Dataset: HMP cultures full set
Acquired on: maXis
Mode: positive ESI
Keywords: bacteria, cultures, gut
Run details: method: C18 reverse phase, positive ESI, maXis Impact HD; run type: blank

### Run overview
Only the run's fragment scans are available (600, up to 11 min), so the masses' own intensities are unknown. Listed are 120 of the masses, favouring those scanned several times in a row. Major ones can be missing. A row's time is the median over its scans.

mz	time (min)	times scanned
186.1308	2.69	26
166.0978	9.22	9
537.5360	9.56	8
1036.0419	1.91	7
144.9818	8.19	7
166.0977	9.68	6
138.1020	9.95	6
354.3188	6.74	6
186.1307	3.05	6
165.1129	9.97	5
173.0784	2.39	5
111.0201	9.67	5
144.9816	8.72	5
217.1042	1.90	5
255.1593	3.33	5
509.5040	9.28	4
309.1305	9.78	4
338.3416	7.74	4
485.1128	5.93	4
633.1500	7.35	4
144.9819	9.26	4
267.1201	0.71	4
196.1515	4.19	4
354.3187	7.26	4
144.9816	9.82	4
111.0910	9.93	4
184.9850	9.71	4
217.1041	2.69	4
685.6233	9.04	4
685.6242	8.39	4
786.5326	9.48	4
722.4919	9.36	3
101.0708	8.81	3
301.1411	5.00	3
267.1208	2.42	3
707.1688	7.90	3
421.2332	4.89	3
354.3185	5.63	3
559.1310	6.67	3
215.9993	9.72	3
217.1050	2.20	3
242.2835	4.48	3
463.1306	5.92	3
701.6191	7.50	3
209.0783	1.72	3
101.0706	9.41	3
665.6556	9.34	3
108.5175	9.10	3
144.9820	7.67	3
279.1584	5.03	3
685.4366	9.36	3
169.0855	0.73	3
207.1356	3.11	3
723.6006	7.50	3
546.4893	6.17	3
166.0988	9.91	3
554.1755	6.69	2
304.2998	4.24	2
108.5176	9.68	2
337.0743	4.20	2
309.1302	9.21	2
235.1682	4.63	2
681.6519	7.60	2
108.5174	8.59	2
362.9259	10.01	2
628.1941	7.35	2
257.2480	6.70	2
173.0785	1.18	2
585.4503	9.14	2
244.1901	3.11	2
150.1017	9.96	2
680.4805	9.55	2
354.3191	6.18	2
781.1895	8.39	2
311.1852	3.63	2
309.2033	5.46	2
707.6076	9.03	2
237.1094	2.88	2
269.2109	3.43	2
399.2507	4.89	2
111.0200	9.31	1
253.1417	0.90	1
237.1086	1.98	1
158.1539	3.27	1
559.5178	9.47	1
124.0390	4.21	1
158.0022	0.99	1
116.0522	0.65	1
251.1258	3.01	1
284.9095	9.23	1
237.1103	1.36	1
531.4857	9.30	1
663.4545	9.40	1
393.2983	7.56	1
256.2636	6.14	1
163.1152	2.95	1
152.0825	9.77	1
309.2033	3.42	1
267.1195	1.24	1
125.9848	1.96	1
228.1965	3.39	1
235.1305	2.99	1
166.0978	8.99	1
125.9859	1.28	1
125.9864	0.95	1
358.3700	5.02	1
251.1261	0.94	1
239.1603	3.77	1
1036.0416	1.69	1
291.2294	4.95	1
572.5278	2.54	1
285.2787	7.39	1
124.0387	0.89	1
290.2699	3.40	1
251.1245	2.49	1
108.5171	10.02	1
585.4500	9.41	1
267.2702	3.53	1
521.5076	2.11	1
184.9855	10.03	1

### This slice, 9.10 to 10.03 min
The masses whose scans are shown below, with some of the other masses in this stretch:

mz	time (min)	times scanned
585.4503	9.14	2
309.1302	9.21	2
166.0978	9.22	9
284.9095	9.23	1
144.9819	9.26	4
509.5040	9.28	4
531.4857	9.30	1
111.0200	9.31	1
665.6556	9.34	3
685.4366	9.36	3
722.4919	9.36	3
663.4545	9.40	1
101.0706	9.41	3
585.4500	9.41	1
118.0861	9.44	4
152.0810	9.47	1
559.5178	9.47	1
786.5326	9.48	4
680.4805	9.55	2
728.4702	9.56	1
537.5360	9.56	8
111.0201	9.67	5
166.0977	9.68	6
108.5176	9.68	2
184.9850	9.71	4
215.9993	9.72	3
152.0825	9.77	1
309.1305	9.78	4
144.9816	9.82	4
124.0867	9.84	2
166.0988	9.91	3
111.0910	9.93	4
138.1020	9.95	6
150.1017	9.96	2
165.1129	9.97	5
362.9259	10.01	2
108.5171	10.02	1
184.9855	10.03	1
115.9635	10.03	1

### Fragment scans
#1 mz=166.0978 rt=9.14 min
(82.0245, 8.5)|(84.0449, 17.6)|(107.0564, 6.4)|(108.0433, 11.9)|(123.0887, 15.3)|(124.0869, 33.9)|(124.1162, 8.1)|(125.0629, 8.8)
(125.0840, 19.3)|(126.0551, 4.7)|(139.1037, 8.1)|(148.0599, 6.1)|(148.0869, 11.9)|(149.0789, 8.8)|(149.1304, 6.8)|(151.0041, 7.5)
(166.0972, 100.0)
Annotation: Likely formula C8H11N3O ([M+H]+, ion C8H12N3O+). This scan alone may not settle the call.
Candidates for C8H11N3O [M+H]+, with the chance of each:
N-(2,5-dimethylpyrimidin-4-yl)acetamide, CC(=O)Nc1nc(C)ncc1C (in silico) (0.08)
CC(=O)Nc1cnc(C)nc1C (in silico) (0.04)
CC(=O)Nc1nc(C)cnc1C (in silico) (0.03)
something else (0.85)
Peak formulas, by exact mass:
84.0449 C4H6NO+ (loss of C4H6N2)
108.0433 C6H6NO+ (loss of C2H6N2)
124.0869 C6H10N3+ (loss of C2H2O)
148.0869 C8H10N3+ (loss of H2O)
166.0972 precursor

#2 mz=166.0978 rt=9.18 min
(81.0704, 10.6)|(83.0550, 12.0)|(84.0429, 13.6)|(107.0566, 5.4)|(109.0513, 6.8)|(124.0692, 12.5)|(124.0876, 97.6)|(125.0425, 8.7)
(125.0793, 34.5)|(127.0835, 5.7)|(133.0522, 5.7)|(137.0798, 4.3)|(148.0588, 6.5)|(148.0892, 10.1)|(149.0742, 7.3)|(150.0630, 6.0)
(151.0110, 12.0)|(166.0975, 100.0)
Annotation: Composition C8H12N3O+; not identified further. This scan alone may not settle the call.

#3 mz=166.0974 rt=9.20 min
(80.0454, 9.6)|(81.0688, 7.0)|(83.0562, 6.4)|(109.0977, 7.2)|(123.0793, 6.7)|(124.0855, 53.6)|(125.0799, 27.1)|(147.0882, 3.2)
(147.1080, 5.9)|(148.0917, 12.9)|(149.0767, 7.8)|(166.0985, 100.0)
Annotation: Tentative composition C8H12N3O+. This scan alone may not settle the call.

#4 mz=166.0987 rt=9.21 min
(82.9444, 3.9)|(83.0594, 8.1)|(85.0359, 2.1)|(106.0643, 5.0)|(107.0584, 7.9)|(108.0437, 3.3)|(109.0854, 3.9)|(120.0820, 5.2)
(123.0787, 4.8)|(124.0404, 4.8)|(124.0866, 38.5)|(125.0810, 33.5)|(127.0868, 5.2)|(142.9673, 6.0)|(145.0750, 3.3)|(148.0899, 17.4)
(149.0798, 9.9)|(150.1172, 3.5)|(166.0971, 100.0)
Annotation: Tentative composition C8H12N3O+. This scan alone may not settle the call.

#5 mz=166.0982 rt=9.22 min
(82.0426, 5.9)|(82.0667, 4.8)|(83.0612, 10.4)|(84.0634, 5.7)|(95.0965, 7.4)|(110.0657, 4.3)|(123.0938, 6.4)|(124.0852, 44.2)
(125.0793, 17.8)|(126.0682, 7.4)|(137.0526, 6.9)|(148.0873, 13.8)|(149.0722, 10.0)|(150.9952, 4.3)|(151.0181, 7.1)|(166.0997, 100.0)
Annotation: Losses from the precursor: NH3 to 149.0722, H2O to 148.0873. Fragments with one fitting formula: 83.0612 C4H7N2+. Formula: undetermined. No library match.

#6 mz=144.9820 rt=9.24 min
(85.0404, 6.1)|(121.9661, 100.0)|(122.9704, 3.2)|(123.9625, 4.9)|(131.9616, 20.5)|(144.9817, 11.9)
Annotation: Likely inorganic or metal-containing ion.

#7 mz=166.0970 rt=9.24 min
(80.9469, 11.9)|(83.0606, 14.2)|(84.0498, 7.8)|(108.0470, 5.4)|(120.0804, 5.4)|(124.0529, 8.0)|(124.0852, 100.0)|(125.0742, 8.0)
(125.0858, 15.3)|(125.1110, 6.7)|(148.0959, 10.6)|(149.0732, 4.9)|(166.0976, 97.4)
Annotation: Composition C8H12N3O+; not identified further. This scan alone may not settle the call.

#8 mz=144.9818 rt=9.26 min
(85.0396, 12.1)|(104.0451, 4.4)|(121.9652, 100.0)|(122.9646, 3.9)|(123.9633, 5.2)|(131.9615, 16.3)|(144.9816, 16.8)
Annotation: Likely inorganic or metal-containing ion.

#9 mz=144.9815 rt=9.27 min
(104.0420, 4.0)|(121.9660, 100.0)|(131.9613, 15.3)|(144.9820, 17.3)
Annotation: Likely inorganic or metal-containing ion.

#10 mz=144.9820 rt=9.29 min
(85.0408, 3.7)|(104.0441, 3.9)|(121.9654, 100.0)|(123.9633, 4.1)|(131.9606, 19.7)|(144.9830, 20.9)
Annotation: Likely inorganic or metal-containing ion.

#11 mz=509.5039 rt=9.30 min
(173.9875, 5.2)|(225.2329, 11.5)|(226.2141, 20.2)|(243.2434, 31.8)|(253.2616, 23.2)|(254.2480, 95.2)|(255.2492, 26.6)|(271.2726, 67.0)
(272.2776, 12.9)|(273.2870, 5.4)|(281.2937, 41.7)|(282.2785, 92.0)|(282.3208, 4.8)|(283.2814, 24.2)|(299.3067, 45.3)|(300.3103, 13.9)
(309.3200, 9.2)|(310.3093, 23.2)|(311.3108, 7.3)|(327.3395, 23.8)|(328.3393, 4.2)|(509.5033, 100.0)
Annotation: Likely formula C32H64N2O2 ([M+H]+, ion C32H65N2O2+).
Candidates for C32H64N2O2 [M+H]+, with the chance of each:
N-[2-(tetradecanoylamino)ethyl]hexadecanamide, CCCCCCCCCCCCCCCC(=O)NCCNC(=O)CCCCCCCCCCCCC (0.50)
something else (0.50)
Peak formulas, by exact mass:
225.2329 C14H29N2+
243.2434 C14H31N2O+
253.2616 C16H33N2+
254.2480 C16H32NO+
271.2726 C16H35N2O+
281.2937 C18H37N2+
282.2785 C18H36NO+
299.3067 C18H39N2O+
310.3093 C20H40NO+
509.5033 precursor

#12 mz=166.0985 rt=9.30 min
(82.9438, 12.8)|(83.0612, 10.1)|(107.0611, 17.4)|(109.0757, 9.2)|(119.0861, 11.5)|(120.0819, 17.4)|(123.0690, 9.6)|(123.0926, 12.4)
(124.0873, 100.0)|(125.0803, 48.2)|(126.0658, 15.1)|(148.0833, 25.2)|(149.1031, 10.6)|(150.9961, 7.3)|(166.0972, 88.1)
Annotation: Losses from the precursor: C2H2O to 124.0873, HNCO to 123.0926. Fragments with one fitting formula: 119.0861 C9H11+, 109.0757 C6H9N2+, 83.0612 C4H7N2+. Formula: undetermined. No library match.

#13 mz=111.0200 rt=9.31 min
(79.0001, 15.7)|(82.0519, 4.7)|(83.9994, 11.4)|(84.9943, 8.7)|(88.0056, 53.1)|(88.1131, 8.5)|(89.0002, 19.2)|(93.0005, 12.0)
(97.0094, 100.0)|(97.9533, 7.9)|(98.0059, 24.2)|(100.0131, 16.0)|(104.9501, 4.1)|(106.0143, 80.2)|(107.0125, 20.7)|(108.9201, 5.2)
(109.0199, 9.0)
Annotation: Composition C2H8O3P+; not identified further. This scan alone may not settle the call. Much of the strong signal is not assigned to this ion.

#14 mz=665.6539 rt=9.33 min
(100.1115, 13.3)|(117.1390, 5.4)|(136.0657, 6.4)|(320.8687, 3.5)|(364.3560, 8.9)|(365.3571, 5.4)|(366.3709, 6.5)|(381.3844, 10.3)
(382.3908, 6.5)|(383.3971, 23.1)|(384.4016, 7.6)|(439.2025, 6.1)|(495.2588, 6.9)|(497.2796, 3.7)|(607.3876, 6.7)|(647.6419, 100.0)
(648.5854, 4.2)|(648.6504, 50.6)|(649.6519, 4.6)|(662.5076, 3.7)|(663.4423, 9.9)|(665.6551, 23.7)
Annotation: Likely formula C42H84N2O3 ([M+H]+, ion C42H85N2O3+). Likely class: Fatty Acyls.
Candidates for C42H84N2O3 [M+H]+, with the chance of each:
CCCCCCCCCCCCCCCCCC(=O)NCCCCCCNC(=O)CCCCCCCCCCC(O)CCCCCC (in silico) (0.19)
something else (0.81)
Peak formulas, by exact mass:
100.1115 C6H14N+
117.1390 C6H17N2+
364.3560 C24H46NO+
366.3709 C24H48NO+
381.3844 C24H49N2O+
383.3971 C24H51N2O+
647.6419 C42H83N2O2+ (loss of H2O)
665.6551 precursor

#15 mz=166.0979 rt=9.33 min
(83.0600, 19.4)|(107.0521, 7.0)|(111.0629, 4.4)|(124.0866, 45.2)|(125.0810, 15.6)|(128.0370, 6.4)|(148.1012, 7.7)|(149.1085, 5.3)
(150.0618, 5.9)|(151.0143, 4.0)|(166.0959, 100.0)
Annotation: Likely formula C8H11N3O ([M+H]+, ion C8H12N3O+). This scan alone may not settle the call.
Peak formulas, by exact mass:
83.0600 C4H7N2+ (loss of C4H5NO)
124.0866 C6H10N3+ (loss of C2H2O)
166.0959 precursor

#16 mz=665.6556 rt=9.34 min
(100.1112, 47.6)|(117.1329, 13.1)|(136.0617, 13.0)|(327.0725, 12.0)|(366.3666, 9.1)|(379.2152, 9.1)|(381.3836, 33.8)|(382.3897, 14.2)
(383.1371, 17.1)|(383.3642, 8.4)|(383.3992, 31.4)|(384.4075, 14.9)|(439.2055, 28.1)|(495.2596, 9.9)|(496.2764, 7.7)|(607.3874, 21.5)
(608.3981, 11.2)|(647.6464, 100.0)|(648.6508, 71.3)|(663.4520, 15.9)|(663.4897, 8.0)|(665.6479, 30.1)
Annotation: Tentatively the lipid Cer 42:2;O2 (C42H81NO3, [M+NH4]+).
Peak formulas, by exact mass:
100.1112 C6H14N+
381.3836 C24H49N2O+
383.3642 C23H47N2O2+
383.3992 C24H51N2O+
647.6464 C42H83N2O2+ (loss of H2O)
665.6479 precursor

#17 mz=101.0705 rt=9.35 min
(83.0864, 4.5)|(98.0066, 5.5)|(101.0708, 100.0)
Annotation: Tentative composition C4H9N2O+. This scan alone may not settle the call.

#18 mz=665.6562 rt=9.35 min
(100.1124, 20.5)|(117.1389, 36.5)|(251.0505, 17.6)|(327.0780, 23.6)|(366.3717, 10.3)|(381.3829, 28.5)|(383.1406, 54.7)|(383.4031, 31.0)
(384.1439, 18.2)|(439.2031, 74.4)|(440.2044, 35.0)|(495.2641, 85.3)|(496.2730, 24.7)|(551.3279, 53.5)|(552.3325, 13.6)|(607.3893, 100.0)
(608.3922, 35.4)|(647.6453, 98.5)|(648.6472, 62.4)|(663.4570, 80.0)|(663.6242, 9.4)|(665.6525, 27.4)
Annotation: Composition C42H85N2O3+; not identified further. This scan alone may not settle the call. Much of the strong signal is not assigned to this ion.

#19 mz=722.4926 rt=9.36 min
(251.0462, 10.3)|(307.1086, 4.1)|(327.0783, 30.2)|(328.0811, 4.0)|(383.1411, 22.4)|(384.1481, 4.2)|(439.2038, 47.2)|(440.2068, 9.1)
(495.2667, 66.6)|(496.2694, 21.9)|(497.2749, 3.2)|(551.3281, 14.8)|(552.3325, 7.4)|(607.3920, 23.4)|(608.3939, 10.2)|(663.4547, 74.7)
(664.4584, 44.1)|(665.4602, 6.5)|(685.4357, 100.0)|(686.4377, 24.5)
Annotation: Tentative composition C44H69NO5P+.
Peak formulas, by exact mass:
251.0462 C12H12O4P+
439.2038 C26H32O4P+
495.2667 C30H40O4P+
551.3281 C34H48O4P+
663.4547 C42H64O4P+ (loss of C2H5NO)
664.4584 C42H65O4P+•

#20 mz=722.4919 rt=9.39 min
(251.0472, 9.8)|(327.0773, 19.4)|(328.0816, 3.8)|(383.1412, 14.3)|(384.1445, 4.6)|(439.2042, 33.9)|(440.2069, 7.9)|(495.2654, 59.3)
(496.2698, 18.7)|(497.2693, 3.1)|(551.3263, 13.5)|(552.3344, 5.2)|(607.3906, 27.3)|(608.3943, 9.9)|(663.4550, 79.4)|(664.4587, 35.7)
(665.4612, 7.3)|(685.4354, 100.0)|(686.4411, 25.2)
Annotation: Tentative composition C44H69NO5P+.
Peak formulas, by exact mass:
439.2042 C26H32O4P+
495.2654 C30H40O4P+
551.3263 C34H48O4P+
607.3906 C38H56O4P+
663.4550 C42H64O4P+ (loss of C2H5NO)

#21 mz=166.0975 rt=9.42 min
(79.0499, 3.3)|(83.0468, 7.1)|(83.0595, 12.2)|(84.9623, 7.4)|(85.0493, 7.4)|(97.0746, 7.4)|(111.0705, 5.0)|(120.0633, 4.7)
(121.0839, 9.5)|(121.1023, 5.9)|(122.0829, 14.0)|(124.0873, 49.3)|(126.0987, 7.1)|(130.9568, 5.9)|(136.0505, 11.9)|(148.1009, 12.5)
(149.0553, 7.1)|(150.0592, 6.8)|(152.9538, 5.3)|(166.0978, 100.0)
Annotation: Likely formula C8H11N3O ([M+H]+, ion C8H12N3O+). This scan alone may not settle the call.
Candidates for C8H11N3O [M+H]+, with the chance of each:
N-(2,5-dimethylpyrimidin-4-yl)acetamide, CC(=O)Nc1nc(C)ncc1C (in silico) (0.07)
CC(=O)Nc1cnc(C)nc1C (in silico) (0.03)
CC(=O)Nc1nc(C)cnc1C (in silico) (0.03)
something else (0.87)
Peak formulas, by exact mass:
83.0595 C4H7N2+ (loss of C4H5NO)
97.0746 C5H9N2+ (loss of C3H3NO)
122.0829 C7H10N2+•
124.0873 C6H10N3+ (loss of C2H2O)
136.0505 C6H6N3O+ (loss of C2H6)
166.0978 precursor

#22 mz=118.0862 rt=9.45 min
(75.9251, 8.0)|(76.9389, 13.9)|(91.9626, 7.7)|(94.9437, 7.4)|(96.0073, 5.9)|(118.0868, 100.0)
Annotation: Composition C5H12NO2+; not identified further.

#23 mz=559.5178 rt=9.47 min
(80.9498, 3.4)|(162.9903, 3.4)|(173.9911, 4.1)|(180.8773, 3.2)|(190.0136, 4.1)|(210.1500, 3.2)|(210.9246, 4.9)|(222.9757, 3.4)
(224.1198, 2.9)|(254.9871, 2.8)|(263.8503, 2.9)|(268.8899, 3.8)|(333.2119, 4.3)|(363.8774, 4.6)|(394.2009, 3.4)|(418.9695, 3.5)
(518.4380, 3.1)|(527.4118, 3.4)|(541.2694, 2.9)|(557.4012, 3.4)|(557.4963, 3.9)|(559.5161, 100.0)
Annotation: Composition C34H68N2NaO2+; not identified further. This ion alone may not settle the call.

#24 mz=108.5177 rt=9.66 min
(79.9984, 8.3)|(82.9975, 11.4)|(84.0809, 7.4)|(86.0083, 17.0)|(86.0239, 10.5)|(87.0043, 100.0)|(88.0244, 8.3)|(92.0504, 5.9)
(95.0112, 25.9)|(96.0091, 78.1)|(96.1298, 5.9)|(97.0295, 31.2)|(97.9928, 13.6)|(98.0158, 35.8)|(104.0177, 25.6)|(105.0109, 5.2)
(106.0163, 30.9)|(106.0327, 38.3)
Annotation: Formula: undetermined. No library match.

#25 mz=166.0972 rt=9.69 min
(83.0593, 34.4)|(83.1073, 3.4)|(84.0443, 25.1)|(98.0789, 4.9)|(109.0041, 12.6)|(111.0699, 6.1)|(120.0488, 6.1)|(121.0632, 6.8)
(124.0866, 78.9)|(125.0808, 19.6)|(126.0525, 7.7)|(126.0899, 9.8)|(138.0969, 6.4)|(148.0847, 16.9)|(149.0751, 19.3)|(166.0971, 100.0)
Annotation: Likely formula C8H11N3O ([M+H]+, ion C8H12N3O+).
Candidates for C8H11N3O [M+H]+, with the chance of each:
1-(5-amino-4-ethanimidoyl-1H-pyrrol-3-yl)ethanone, CC(=N)c1c(C(C)=O)c[nH]c1N (0.11)
1-(5-amino-3-prop-2-enylpyrazol-1-yl)ethanone, C=CCc1cc(N)n(C(C)=O)n1 (0.06)
CC(=O)Nc1cc(C)cc(N)n1 (in silico) (0.04)
CC(=O)Nc1nc(N)ccc1C (in silico) (0.03)
something else (0.76)
Peak formulas, by exact mass:
83.0593 C4H7N2+ (loss of C4H5NO)
84.0443 C4H6NO+ (loss of C4H6N2)
124.0866 C6H10N3+ (loss of C2H2O)
166.0971 precursor

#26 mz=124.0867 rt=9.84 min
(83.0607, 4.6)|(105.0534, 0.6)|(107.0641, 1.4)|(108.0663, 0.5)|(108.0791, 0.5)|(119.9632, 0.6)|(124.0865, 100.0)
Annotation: Composition C6H10N3+; not identified further.
Peak formulas, by exact mass:
83.0607 C4H7N2+ (loss of C2H3N)
124.0865 precursor

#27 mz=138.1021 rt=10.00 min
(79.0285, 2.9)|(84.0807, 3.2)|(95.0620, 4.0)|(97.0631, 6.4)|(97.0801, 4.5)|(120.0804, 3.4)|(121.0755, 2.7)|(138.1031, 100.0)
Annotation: Likely formula C7H11N3 ([M+H]+, ion C7H12N3+).
Peak formulas, by exact mass:
79.0285 C4H3N2+ (loss of C3H9N)
84.0807 C5H10N+ (loss of C2H2N2)
121.0755 C7H9N2+ (loss of NH3)
138.1031 precursor

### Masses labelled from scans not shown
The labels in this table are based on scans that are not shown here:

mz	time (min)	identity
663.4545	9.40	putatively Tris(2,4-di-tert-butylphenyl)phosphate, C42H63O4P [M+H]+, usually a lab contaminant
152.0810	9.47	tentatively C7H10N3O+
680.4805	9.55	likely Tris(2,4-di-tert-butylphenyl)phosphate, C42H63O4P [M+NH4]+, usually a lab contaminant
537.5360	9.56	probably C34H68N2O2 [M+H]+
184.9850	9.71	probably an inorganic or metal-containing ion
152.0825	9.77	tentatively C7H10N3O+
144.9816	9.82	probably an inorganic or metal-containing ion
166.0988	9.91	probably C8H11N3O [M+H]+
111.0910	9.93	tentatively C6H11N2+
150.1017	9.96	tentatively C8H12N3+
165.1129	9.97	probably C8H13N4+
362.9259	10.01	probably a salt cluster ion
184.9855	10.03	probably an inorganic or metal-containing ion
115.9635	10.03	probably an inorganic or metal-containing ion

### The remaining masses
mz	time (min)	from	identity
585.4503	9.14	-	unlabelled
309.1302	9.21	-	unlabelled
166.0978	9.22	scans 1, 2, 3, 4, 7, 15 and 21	probably C8H11N3O [M+H]+
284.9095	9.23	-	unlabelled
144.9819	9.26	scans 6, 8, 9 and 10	probably an inorganic or metal-containing ion
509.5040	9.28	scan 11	probably C32H64N2O2 [M+H]+
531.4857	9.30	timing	probably [M+Na]+ of the molecule that gives 509.5040 (C32H64N2O2)
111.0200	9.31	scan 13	probably C2H8O3P+ (the spectrum may be mixed)
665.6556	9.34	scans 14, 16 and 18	tentatively Cer 42:2;O2, C42H81NO3 [M+NH4]+
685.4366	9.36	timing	probably [M+Na]+ of the molecule that gives 663.4545 (putatively Tris(2,4-di-tert-butylphenyl)phosphate), usually a lab contaminant
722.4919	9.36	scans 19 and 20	tentatively C44H69NO5P+
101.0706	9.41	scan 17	tentatively C4H9N2O+
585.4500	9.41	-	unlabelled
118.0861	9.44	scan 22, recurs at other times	probably C5H12NO2+ (perhaps background, or a peak's tail)
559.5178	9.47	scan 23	probably C34H68N2NaO2+
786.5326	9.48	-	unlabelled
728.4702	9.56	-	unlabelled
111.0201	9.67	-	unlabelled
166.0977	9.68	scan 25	probably C8H11N3O [M+H]+
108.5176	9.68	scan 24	unlabelled
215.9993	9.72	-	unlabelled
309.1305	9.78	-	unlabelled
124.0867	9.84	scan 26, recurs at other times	C6H10N3+ (perhaps background, or a peak's tail)
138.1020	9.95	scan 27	probably C7H11N3 [M+H]+
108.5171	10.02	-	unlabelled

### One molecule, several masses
- At 9.28 min, 2 masses probably come from one molecule, C32H64N2O2: 509.5040 [M+H]+ and 531.4857 [M+Na]+.
- At 9.40 min, 2 masses probably come from one molecule, putatively Tris(2,4-di-tert-butylphenyl)phosphate (C42H63O4P), usually a lab contaminant: 663.4545 [M+H]+ and 685.4366 [M+Na]+.